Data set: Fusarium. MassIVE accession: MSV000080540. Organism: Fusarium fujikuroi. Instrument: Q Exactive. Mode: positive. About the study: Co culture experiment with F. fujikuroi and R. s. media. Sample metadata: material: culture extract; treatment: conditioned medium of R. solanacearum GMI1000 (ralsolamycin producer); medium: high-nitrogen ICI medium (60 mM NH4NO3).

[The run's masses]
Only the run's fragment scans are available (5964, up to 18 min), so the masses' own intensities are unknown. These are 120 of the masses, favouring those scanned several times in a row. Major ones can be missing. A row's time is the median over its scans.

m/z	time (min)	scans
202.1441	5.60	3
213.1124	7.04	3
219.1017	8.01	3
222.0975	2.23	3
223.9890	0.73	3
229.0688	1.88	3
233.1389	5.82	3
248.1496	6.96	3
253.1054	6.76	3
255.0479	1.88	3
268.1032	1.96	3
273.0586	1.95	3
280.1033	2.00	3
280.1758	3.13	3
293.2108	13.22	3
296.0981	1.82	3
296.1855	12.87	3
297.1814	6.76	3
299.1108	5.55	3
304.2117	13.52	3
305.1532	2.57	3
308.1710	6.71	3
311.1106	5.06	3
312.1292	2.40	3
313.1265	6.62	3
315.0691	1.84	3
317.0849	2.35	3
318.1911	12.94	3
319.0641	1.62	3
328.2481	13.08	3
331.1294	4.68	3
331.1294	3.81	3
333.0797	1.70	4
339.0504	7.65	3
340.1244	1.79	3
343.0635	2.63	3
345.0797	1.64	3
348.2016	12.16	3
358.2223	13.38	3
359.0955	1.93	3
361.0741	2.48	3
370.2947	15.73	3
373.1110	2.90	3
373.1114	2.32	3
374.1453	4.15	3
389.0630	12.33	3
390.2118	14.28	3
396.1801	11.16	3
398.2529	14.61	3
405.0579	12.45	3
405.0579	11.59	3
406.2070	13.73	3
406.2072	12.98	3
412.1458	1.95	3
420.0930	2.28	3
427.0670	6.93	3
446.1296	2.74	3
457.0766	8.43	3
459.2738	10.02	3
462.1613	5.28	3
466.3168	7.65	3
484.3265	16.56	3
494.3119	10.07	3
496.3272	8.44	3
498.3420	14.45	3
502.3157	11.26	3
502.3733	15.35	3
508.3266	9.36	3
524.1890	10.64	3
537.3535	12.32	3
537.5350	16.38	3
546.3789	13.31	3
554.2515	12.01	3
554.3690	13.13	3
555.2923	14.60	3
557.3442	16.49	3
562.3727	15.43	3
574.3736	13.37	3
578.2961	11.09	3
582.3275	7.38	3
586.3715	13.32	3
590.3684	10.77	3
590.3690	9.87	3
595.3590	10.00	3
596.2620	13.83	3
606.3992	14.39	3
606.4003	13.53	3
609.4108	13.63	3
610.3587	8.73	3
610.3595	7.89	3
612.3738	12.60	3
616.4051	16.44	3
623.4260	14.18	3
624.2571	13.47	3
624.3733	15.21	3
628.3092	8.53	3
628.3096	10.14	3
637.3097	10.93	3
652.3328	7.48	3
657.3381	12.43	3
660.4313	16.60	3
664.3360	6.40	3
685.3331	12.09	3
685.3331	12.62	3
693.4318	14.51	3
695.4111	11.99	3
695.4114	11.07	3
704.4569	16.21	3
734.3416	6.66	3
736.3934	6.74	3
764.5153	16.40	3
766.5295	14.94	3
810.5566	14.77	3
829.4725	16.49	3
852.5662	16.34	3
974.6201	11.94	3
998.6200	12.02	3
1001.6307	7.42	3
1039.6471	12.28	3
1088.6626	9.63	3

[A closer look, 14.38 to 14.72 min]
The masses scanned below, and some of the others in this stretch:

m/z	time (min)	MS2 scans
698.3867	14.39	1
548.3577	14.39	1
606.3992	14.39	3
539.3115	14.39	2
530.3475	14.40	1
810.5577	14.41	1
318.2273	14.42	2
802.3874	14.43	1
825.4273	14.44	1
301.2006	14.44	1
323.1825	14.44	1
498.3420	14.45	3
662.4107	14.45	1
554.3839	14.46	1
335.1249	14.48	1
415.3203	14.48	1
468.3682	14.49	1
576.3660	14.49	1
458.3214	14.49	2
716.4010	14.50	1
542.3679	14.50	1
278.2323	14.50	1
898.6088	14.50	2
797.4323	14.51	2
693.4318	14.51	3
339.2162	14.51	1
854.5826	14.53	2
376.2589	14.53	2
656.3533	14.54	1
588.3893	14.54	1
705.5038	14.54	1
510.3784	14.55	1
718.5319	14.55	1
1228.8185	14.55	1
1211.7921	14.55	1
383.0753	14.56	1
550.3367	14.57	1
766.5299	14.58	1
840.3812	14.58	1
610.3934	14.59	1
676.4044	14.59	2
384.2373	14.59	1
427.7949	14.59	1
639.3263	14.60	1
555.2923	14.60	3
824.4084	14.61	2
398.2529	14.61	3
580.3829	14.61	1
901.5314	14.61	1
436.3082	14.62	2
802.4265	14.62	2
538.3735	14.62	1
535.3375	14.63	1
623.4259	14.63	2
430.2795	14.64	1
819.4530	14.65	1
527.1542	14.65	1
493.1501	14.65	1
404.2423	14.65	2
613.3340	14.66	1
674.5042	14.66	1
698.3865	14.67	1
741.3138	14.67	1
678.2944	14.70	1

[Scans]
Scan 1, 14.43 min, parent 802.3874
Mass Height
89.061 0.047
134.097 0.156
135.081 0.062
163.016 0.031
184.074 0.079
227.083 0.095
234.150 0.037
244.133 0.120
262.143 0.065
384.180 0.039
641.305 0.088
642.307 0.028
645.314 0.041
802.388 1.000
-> Fragments with one fitting formula: 135.081 C9H11O+, 134.097 C9H12N+, 89.061 C4H9O2+. Formula: undetermined. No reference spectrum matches.

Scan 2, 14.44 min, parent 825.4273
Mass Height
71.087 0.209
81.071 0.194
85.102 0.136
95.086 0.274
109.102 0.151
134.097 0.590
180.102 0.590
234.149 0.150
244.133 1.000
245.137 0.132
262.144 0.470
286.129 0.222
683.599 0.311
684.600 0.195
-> Fragments with one fitting formula: 134.097 C9H12N+, 109.102 C8H13+, 95.086 C7H11+, 85.102 C6H13+, 81.071 C6H9+. Formula: undetermined. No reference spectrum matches.

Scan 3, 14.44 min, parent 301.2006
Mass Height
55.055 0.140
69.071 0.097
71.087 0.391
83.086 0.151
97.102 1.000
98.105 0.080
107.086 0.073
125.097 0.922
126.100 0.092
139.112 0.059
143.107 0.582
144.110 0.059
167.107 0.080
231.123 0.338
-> C16H29O5+; most likely C16H28O5 as [M+H]+. No structure assigned. Confidence 0.84.
Assigned peaks:
m/z 55.055 C4H7+
m/z 69.071 C5H9+
m/z 71.087 C5H11+
m/z 83.086 C6H11+
m/z 97.102 C7H13+
m/z 107.086 C8H11+
m/z 125.097 C8H13O+
m/z 139.112 C9H15O+
m/z 143.107 C8H15O2+
m/z 167.107 C10H15O2+
m/z 231.123 C11H19O5+ (C5H10 lost)

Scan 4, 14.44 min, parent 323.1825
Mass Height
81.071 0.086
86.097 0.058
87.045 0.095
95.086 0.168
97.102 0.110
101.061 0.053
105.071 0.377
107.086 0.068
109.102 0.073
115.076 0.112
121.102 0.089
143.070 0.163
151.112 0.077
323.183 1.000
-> Elutes with scan 3, and the two masses fit one molecule, C16H28O5, as [M+H]+ there and [M+Na]+ here. From this scan alone: Fragments with one fitting formula: 151.112 C10H15O+, 121.102 C9H13+, 115.076 C6H11O2+, 109.102 C8H13+, 107.086 C8H11+, 105.071 C8H9+, 101.061 C5H9O2+, 97.102 C7H13+, 95.086 C7H11+, 87.045 C4H7O2+, 86.097 C5H12N+, 81.071 C6H9+. Formula: undetermined. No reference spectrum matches.

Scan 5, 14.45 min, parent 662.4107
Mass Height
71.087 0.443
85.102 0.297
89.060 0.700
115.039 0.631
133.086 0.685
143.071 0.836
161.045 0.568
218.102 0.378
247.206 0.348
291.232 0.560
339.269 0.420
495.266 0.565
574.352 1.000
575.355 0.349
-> Ranked ion formulas (unconfirmed): C33H60NO12+ 0.56. Under C33H60NO12+: fragments: 339.269 C24H35O+, 291.232 C19H31O2+, 247.206 C17H27O+, 218.102 C9H16NO5+, 161.045 C6H9O5+, 133.086 C6H13O3+, 115.039 C5H7O3+, 89.060 C4H9O2+, 85.102 C6H13+, 71.087 C5H11+. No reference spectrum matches.

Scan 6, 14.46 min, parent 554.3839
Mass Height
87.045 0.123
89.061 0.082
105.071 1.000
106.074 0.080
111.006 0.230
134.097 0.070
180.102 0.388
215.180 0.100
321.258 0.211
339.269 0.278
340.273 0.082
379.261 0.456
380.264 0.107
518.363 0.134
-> C34H52NO5+; most likely C34H51NO5 as [M+H]+. No structure assigned. Confidence 0.90. Likely class: Steroids and steroid derivatives.
Assigned peaks:
m/z 87.045 C4H7O2+
m/z 105.071 C8H9+
m/z 134.097 C9H12N+
m/z 180.102 C10H14NO2+
m/z 215.180 C16H23+
m/z 321.258 C24H33+
m/z 339.269 C24H35O+
m/z 518.363 C34H48NO3+ (2 H2O lost)
Ranked candidates for C34H51NO5 [M+H]+:
0.11 CC(CCC(=O)NCC(=O)OCCc1ccccc1)C1CCC2C3CCC4CC(O)CCC4(C)C3CC(O)C12C (in silico)
0.03 CC(CCC(=O)NCC(=O)OCCc1ccccc1)C1CCC2C3C(O)CC4CCCCC4(C)C3CC(O)C12C (in silico)
0.86 none of these

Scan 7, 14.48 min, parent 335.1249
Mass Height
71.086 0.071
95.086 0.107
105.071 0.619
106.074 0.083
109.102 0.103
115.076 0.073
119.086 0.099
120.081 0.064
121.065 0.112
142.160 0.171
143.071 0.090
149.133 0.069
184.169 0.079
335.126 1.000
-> Fragments with one fitting formula: 149.133 C11H17+, 121.065 C8H9O+, 120.081 C8H10N+, 119.086 C9H11+, 115.076 C6H11O2+, 109.102 C8H13+, 105.071 C8H9+, 95.086 C7H11+, 71.086 C5H11+. Formula: undetermined. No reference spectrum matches.

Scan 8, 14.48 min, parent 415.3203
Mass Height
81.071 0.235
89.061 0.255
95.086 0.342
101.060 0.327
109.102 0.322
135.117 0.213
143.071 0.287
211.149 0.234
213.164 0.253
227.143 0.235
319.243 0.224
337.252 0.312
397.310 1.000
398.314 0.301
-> C27H43O3+; most likely C27H46O5 as [M+H-2H2O]+. No structure assigned. Confidence 0.84. Likely class: Steroids and steroid derivatives.
Assigned peaks:
m/z 81.071 C6H9+
m/z 95.086 C7H11+
m/z 101.060 C5H9O2+
m/z 109.102 C8H13+
m/z 135.117 C10H15+
m/z 211.149 C16H19+
m/z 213.164 C16H21+
m/z 227.143 C16H19O+
m/z 319.243 C24H31+
m/z 397.310 C27H41O2+ (H2O lost)
Ranked candidates for C27H46O5 [M+H-2H2O]+:
0.43 CCCOC(=O)CCC(C)C1CCC2C3C(O)CC4CC(O)CCC4(C)C3CC(O)C12C
0.09 CC(CCC(=O)OCCCO)C1CCC2C3C(O)CC4CCCCC4(C)C3CC(O)C12C
0.05 CC(C)OC(=O)CCC(C)C1CCC2C3C(O)CC4CC(O)CCC4(C)C3CC(O)C12C
0.04 COCCOC(=O)CCC(C)C1CCC2C3CCC4CC(O)CCC4(C)C3CC(O)C12C
0.39 none of these

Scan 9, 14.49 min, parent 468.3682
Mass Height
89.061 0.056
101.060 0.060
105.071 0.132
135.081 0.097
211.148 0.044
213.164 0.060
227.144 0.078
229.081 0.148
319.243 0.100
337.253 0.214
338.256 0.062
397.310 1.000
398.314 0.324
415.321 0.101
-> Elutes with scan 8, and the two masses fit one molecule, C27H46O5, as [M+H-2H2O]+ there and [M+NH4]+ here. Tentatively CCCOC(=O)CCC(C)C1CCC2C3C(O)CC4CC(O)CCC4(C)C3CC(O)C12C or a related isomer (C27H46O5, [M+NH4]+). Confidence 0.50. Likely class: Steroids and steroid derivatives.
Assigned peaks:
m/z 101.060 C5H9O2+
m/z 105.071 C8H9+
m/z 135.081 C9H11O+
m/z 211.148 C16H19+
m/z 213.164 C16H21+
m/z 227.144 C16H19O+
m/z 337.253 C24H33O+
m/z 397.310 C27H41O2+
m/z 415.321 C27H43O3+ (2 H2O + NH3 lost)
Ranked candidates for C27H46O5 [M+NH4]+:
0.05 CCCOC(=O)CCC(C)C1CCC2C3C(O)CC4CC(O)CCC4(C)C3CC(O)C12C
0.05 CC(C)OC(=O)CCC(C)C1CCC2C3C(O)CC4CC(O)CCC4(C)C3CC(O)C12C
0.90 none of these

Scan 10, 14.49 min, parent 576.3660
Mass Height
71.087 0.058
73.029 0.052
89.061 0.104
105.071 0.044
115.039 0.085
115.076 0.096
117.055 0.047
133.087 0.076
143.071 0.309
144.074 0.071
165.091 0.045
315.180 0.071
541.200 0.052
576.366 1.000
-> Comes out with scan 6, and together they fit one molecule, C34H51NO5, as [M+H]+ there and [M+Na]+ here. The ion is then C34H51NNaO5+.
Assigned peaks:
m/z 71.087 C5H11+
m/z 73.029 C3H5O2+
m/z 105.071 C8H9+
m/z 115.039 C5H7O3+
m/z 115.076 C6H11O2+
m/z 117.055 C5H9O3+
m/z 165.091 C10H13O2+
m/z 576.366 C34H51NNaO5+ (precursor)

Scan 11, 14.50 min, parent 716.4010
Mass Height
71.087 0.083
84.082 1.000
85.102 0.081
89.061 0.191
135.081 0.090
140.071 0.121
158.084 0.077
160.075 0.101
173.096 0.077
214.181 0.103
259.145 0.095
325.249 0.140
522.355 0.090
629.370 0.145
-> Fragments with one fitting formula: 140.071 C7H10NO2+, 135.081 C9H11O+, 89.061 C4H9O2+, 85.102 C6H13+, 84.082 C5H10N+. Formula: undetermined. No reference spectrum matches.

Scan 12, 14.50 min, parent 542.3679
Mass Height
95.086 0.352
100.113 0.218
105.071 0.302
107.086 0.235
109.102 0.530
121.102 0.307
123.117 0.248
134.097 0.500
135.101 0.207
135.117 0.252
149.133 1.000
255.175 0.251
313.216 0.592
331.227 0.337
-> Ion formula probably C29H52NO8+. This spectrum alone may not be enough to confirm it. Confidence 0.59.
Assigned peaks:
m/z 95.086 C7H11+
m/z 105.071 C8H9+
m/z 107.086 C8H11+
m/z 109.102 C8H13+
m/z 121.102 C9H13+
m/z 123.117 C9H15+
m/z 135.117 C10H15+
m/z 149.133 C11H17+
m/z 255.175 C18H23O+

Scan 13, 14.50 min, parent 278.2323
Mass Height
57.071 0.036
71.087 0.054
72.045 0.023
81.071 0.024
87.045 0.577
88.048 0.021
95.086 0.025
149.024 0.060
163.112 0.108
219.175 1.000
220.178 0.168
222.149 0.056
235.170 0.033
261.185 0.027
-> Ion formula probably C14H32NO4+. This ion alone may not settle the call. Some main peaks are unassigned, so the spectrum may be mixed.

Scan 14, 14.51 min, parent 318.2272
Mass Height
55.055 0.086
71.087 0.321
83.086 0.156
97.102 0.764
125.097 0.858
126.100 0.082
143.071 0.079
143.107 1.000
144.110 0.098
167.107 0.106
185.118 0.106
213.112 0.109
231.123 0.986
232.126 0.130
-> Appears at about the same time as scan 3, and the two masses fit one molecule, C16H28O5, as [M+H]+ there and [M+NH4]+ here. So this ion is probably C16H32NO5+.
Assigned peaks:
m/z 55.055 C4H7+
m/z 71.087 C5H11+
m/z 83.086 C6H11+
m/z 97.102 C7H13+
m/z 125.097 C8H13O+
m/z 143.107 C8H15O2+
m/z 167.107 C10H15O2+
m/z 185.118 C10H17O3+
m/z 231.123 C11H19O5+ (C5H13N lost)

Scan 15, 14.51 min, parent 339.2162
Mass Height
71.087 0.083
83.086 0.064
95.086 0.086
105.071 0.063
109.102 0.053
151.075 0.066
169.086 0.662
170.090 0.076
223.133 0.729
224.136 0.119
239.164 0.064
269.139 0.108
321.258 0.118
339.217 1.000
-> C19H31O5+; most likely C19H30O5 as [M+H]+. No structure assigned. Confidence 0.89.
Assigned peaks:
m/z 71.087 C5H11+
m/z 83.086 C6H11+
m/z 95.086 C7H11+
m/z 105.071 C8H9+
m/z 109.102 C8H13+
m/z 151.075 C9H11O2+
m/z 169.086 C9H13O3+
m/z 223.133 C13H19O3+
m/z 269.139 C14H21O5+ (C5H10 lost)
m/z 339.217 C19H31O5+ (precursor)

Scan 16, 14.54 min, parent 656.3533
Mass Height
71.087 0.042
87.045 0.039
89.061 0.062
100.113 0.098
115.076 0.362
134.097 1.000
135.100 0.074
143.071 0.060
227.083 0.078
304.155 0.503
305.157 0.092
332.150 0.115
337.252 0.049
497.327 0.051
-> Fragments with one fitting formula: 134.097 C9H12N+, 115.076 C6H11O2+, 100.113 C6H14N+, 89.061 C4H9O2+. Formula: undetermined. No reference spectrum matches.

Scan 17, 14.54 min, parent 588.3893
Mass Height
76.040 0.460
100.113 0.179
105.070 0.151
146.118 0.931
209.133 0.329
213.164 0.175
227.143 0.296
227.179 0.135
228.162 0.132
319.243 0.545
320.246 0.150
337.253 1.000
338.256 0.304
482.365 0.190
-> Ion formula probably C34H54NO7+. This ion alone may not settle the call. Confidence 0.78.
Assigned peaks:
m/z 76.040 C2H6NO2+
m/z 100.113 C6H14N+
m/z 105.070 C8H9+
m/z 146.118 C7H16NO2+
m/z 209.133 C16H17+
m/z 213.164 C16H21+
m/z 227.143 C16H19O+
m/z 319.243 C24H31+
m/z 337.253 C24H33O+
m/z 482.365 C31H48NO3+

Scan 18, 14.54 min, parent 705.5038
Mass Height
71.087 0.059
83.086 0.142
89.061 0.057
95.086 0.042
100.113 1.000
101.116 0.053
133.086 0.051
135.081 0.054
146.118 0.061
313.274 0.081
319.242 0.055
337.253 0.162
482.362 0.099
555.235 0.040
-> Fragments with one fitting formula: 135.081 C9H11O+, 133.086 C6H13O3+, 100.113 C6H14N+, 89.061 C4H9O2+, 83.086 C6H11+. Ranked ion formulas (unconfirmed): C40H69N2O8+ 0.27. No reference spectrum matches.

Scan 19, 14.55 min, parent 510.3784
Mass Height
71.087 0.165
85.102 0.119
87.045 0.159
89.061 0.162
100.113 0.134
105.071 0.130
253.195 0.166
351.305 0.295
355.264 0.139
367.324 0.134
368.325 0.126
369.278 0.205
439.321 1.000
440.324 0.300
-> C29H52NO6+; most likely C29H48O6 as [M+NH4]+. No structure assigned. Confidence 0.96. Likely class: Steroids and steroid derivatives.
Assigned peaks:
m/z 71.087 C5H11+
m/z 85.102 C6H13+
m/z 87.045 C4H7O2+
m/z 105.071 C8H9+
m/z 253.195 C19H25+
m/z 351.305 C26H39+
m/z 367.324 C26H41N+•
m/z 439.321 C29H43O3+

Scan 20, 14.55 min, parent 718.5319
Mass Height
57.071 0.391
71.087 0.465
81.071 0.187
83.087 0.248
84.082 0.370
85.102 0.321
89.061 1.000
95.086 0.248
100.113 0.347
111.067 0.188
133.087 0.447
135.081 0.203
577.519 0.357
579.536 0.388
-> Fragments with one fitting formula: 135.081 C9H11O+, 133.087 C6H13O3+, 111.067 C4H7N4+, 100.113 C6H14N+, 95.086 C7H11+, 89.061 C4H9O2+, 85.102 C6H13+, 84.082 C5H10N+, 83.087 C6H11+. Formula: undetermined. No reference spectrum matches.

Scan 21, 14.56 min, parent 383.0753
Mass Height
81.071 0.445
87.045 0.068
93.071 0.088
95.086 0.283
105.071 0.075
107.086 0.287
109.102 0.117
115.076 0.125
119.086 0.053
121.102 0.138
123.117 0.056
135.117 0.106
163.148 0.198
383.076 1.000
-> Ranked ion formulas (unconfirmed): C20H15O8+ 0.76; C12H19N2O10S+ 0.12. Top candidate: [M+H]+ of C20H14O8. Under C20H15O8+: fragment formulas: 105.071 C8H9+, 87.045 C4H7O2+. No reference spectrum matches.

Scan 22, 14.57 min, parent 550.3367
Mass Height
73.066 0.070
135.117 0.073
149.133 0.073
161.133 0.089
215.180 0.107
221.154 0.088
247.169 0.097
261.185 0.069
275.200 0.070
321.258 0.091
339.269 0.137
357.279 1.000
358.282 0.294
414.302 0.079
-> Ion formula probably C30H48NO8+. Confidence 0.88.
Assigned peaks:
m/z 73.066 C4H9O+
m/z 135.117 C10H15+
m/z 149.133 C11H17+
m/z 161.133 C12H17+
m/z 215.180 C16H23+
m/z 221.154 C14H21O2+
m/z 247.169 C16H23O2+
m/z 261.185 C17H25O2+
m/z 275.200 C18H27O2+
m/z 321.258 C24H33+
m/z 339.269 C24H35O+
m/z 357.279 C24H37O2+
m/z 414.302 C26H40NO3+

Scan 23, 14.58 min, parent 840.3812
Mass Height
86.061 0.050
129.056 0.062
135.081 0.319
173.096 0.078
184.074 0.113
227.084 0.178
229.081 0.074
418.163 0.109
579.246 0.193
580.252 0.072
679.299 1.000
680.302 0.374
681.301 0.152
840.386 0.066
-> Fragments with one fitting formula: 135.081 C9H11O+, 129.056 C6H9O3+. Formula: undetermined. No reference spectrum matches.

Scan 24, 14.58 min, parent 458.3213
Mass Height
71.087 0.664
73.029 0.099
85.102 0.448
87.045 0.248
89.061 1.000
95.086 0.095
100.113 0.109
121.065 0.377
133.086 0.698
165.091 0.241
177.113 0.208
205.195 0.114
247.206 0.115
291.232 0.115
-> Fragments with one fitting formula: 133.086 C6H13O3+, 121.065 C8H9O+, 100.113 C6H14N+, 95.086 C7H11+, 89.061 C4H9O2+, 87.045 C4H7O2+, 85.102 C6H13+. Formula: undetermined. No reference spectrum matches.

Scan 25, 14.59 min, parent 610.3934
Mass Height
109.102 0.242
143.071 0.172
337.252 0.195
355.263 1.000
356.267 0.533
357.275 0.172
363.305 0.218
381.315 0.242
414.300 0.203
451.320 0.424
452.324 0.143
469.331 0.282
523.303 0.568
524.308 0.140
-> Fragments with one fitting formula: 109.102 C8H13+. Formula: undetermined. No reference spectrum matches.

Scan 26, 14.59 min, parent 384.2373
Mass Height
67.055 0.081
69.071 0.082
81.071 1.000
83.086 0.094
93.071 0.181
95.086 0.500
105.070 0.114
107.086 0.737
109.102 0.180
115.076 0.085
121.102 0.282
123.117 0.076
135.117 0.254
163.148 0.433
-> Ion formula probably C20H34NO6+. Confidence 0.65.
Assigned peaks:
m/z 67.055 C5H7+
m/z 69.071 C5H9+
m/z 81.071 C6H9+
m/z 83.086 C6H11+
m/z 93.071 C7H9+
m/z 95.086 C7H11+
m/z 105.070 C8H9+
m/z 107.086 C8H11+
m/z 109.102 C8H13+
m/z 115.076 C6H11O2+
m/z 121.102 C9H13+
m/z 123.117 C9H15+
m/z 135.117 C10H15+
m/z 163.148 C12H19+

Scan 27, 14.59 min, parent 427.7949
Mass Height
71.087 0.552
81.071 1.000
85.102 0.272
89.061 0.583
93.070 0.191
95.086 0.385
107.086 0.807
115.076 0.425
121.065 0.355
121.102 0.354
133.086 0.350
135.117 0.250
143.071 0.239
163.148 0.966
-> Fragments with one fitting formula: 163.148 C12H19+, 135.117 C10H15+, 133.086 C6H13O3+, 121.102 C9H13+, 121.065 C8H9O+, 115.076 C6H11O2+, 107.086 C8H11+, 95.086 C7H11+, 93.070 C7H9+, 89.061 C4H9O2+, 85.102 C6H13+, 81.071 C6H9+. Formula: undetermined. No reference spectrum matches.

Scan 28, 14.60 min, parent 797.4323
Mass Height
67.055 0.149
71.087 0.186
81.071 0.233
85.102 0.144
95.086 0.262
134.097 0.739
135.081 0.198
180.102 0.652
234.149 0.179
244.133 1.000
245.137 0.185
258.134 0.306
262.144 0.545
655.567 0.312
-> Fragments with one fitting formula: 134.097 C9H12N+, 95.086 C7H11+, 85.102 C6H13+, 81.071 C6H9+. Formula: undetermined. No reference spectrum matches.

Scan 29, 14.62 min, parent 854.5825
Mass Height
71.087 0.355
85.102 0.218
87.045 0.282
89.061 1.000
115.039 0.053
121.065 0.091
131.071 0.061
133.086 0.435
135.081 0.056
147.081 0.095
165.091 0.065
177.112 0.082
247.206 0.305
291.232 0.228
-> Tentatively CCCCCCCCCc1ccc(OCCOCCOCCOCCOCCOCCOCCOCCOCCOCCOCCOCCOCCOCCO)cc1 or a related isomer (C43H80O15, [M+NH4]+). Confidence 0.52. Likely class: Phenol ethers.
Assigned peaks:
m/z 71.087 C5H11+
m/z 85.102 C6H13+
m/z 87.045 C4H7O2+
m/z 89.061 C4H9O2+
m/z 115.039 C5H7O3+
m/z 121.065 C8H9O+
m/z 131.071 C6H11O3+
m/z 133.086 C6H13O3+
m/z 135.081 C9H11O+
m/z 147.081 C10H11O+
m/z 165.091 C10H13O2+
m/z 177.112 C8H17O4+
m/z 247.206 C17H27O+
m/z 291.232 C19H31O2+
Ranked candidates for C43H80O15 [M+NH4]+:
0.33 CCCCCCCCCc1ccc(OCCOCCOCCOCCOCCOCCOCCOCCOCCOCCOCCOCCOCCOCCO)cc1
0.06 CCC(C)CCC(CC)c1ccc(OCCOCCOCCOCCOCCOCCOCCOCCOCCOCCOCCOCCOCCOCCO)cc1
0.04 CCCCCCC(C)(C)c1ccc(OCCOCCOCCOCCOCCOCCOCCOCCOCCOCCOCCOCCOCCOCCO)cc1
0.57 none of these

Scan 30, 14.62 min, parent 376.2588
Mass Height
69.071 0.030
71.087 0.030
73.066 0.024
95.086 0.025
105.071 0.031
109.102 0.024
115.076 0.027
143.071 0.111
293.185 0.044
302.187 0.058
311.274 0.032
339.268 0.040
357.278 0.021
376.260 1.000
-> C21H34N3O3+; most likely C21H33N3O3 as [M+H]+. No structure assigned. This scan alone may not settle the call. Confidence 0.77.
Assigned peaks:
m/z 69.071 C5H9+
m/z 71.087 C5H11+
m/z 73.066 C4H9O+
m/z 95.086 C7H11+
m/z 105.071 C8H9+
m/z 109.102 C8H13+
m/z 115.076 C6H11O2+
m/z 302.187 C17H24N3O2+ (C4H10O lost)
m/z 376.260 C21H34N3O3+ (precursor)
Ranked candidates for C21H33N3O3 [M+H]+:
0.19 CC(C)(C)C(=O)Nc1cc(NC(=O)C(C)(C)C)cc(NC(=O)C(C)(C)C)c1
0.81 none of these

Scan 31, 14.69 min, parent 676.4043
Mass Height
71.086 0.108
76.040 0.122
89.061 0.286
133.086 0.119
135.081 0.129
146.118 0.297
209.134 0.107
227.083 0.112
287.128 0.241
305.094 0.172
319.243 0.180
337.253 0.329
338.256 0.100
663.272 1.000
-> Fragments with one fitting formula: 146.118 C7H16NO2+, 135.081 C9H11O+, 133.086 C6H13O3+, 89.061 C4H9O2+, 76.040 C2H6NO2+, 71.086 C5H11+. Formula: undetermined. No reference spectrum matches.

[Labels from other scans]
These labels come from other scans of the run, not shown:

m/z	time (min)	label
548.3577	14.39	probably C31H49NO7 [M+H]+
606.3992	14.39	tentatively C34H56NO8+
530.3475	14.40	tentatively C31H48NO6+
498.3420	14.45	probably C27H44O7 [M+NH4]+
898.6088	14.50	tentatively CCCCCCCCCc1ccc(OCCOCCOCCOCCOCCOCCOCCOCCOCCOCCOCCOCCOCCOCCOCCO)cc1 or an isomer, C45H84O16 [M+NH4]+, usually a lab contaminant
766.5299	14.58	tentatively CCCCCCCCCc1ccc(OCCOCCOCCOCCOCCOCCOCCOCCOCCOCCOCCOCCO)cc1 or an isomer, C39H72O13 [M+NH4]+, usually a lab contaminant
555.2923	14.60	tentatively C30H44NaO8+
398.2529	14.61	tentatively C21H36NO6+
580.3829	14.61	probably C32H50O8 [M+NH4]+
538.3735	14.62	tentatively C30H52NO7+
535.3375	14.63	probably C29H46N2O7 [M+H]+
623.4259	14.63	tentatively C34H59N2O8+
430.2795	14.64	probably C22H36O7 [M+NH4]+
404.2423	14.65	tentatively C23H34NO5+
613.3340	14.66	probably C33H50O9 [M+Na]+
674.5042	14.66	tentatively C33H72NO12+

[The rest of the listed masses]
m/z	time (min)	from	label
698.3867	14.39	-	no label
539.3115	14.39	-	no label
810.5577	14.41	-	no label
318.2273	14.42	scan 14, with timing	probably [M+NH4]+ of the molecule that gives 301.2006 (C16H28O5)
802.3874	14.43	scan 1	no label
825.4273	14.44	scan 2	no label
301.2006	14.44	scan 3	probably C16H28O5 [M+H]+
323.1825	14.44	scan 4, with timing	probably [M+Na]+ of the molecule that gives 301.2006 (C16H28O5)
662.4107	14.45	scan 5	no label
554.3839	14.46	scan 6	probably C34H51NO5 [M+H]+
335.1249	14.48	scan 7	no label
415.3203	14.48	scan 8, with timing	probably [M+H-2H2O]+ of the molecule that gives 468.3682 (C27H46O5)
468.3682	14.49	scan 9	tentatively CCCOC(=O)CCC(C)C1CCC2C3C(O)CC4CC(O)CCC4(C)C3CC(O)C12C or an isomer, C27H46O5 [M+NH4]+
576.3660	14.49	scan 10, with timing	probably [M+Na]+ of the molecule that gives 554.3839 (C34H51NO5)
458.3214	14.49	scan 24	no label
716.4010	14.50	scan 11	no label
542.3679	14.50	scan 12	tentatively C29H52NO8+
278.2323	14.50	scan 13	tentatively C14H32NO4+ (the spectrum may be mixed)
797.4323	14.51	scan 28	no label
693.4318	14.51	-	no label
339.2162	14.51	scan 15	probably C19H30O5 [M+H]+
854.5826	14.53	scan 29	tentatively CCCCCCCCCc1ccc(OCCOCCOCCOCCOCCOCCOCCOCCOCCOCCOCCOCCOCCOCCO)cc1 or an isomer, C43H80O15 [M+NH4]+, usually a lab contaminant
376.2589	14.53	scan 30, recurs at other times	probably C21H33N3O3 [M+H]+ (perhaps background, or a peak's tail)
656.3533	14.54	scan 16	no label
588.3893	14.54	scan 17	tentatively C34H54NO7+
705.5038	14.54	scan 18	no label
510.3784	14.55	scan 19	probably C29H48O6 [M+NH4]+
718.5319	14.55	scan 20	no label
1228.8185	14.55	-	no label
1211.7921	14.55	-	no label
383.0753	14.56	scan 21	no label
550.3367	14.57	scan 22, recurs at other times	tentatively C30H48NO8+ (perhaps background, or a peak's tail)
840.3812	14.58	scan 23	no label
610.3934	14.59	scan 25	no label
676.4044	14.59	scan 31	no label
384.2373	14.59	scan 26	tentatively C20H34NO6+
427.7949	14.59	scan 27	no label
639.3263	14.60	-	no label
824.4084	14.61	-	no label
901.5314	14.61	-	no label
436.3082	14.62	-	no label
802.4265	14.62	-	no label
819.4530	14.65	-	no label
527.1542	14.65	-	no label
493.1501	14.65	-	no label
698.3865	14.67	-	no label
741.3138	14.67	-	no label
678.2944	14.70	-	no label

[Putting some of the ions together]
- At 14.44 min, 3 masses probably come from one molecule, C16H28O5: 301.2006 [M+H]+, 323.1825 [M+Na]+ and 318.2273 [M+NH4]+.
- At 14.46 min, 2 masses probably come from one molecule, C34H51NO5: 554.3839 [M+H]+ and 576.3660 [M+Na]+.
- At 14.49 min, 2 masses probably come from one molecule, tentatively CCCOC(=O)CCC(C)C1CCC2C3C(O)CC4CC(O)CCC4(C)C3CC(O)C12C or an isomer (C27H46O5): 468.3682 [M+NH4]+ and 415.3203 [M+H-2H2O]+.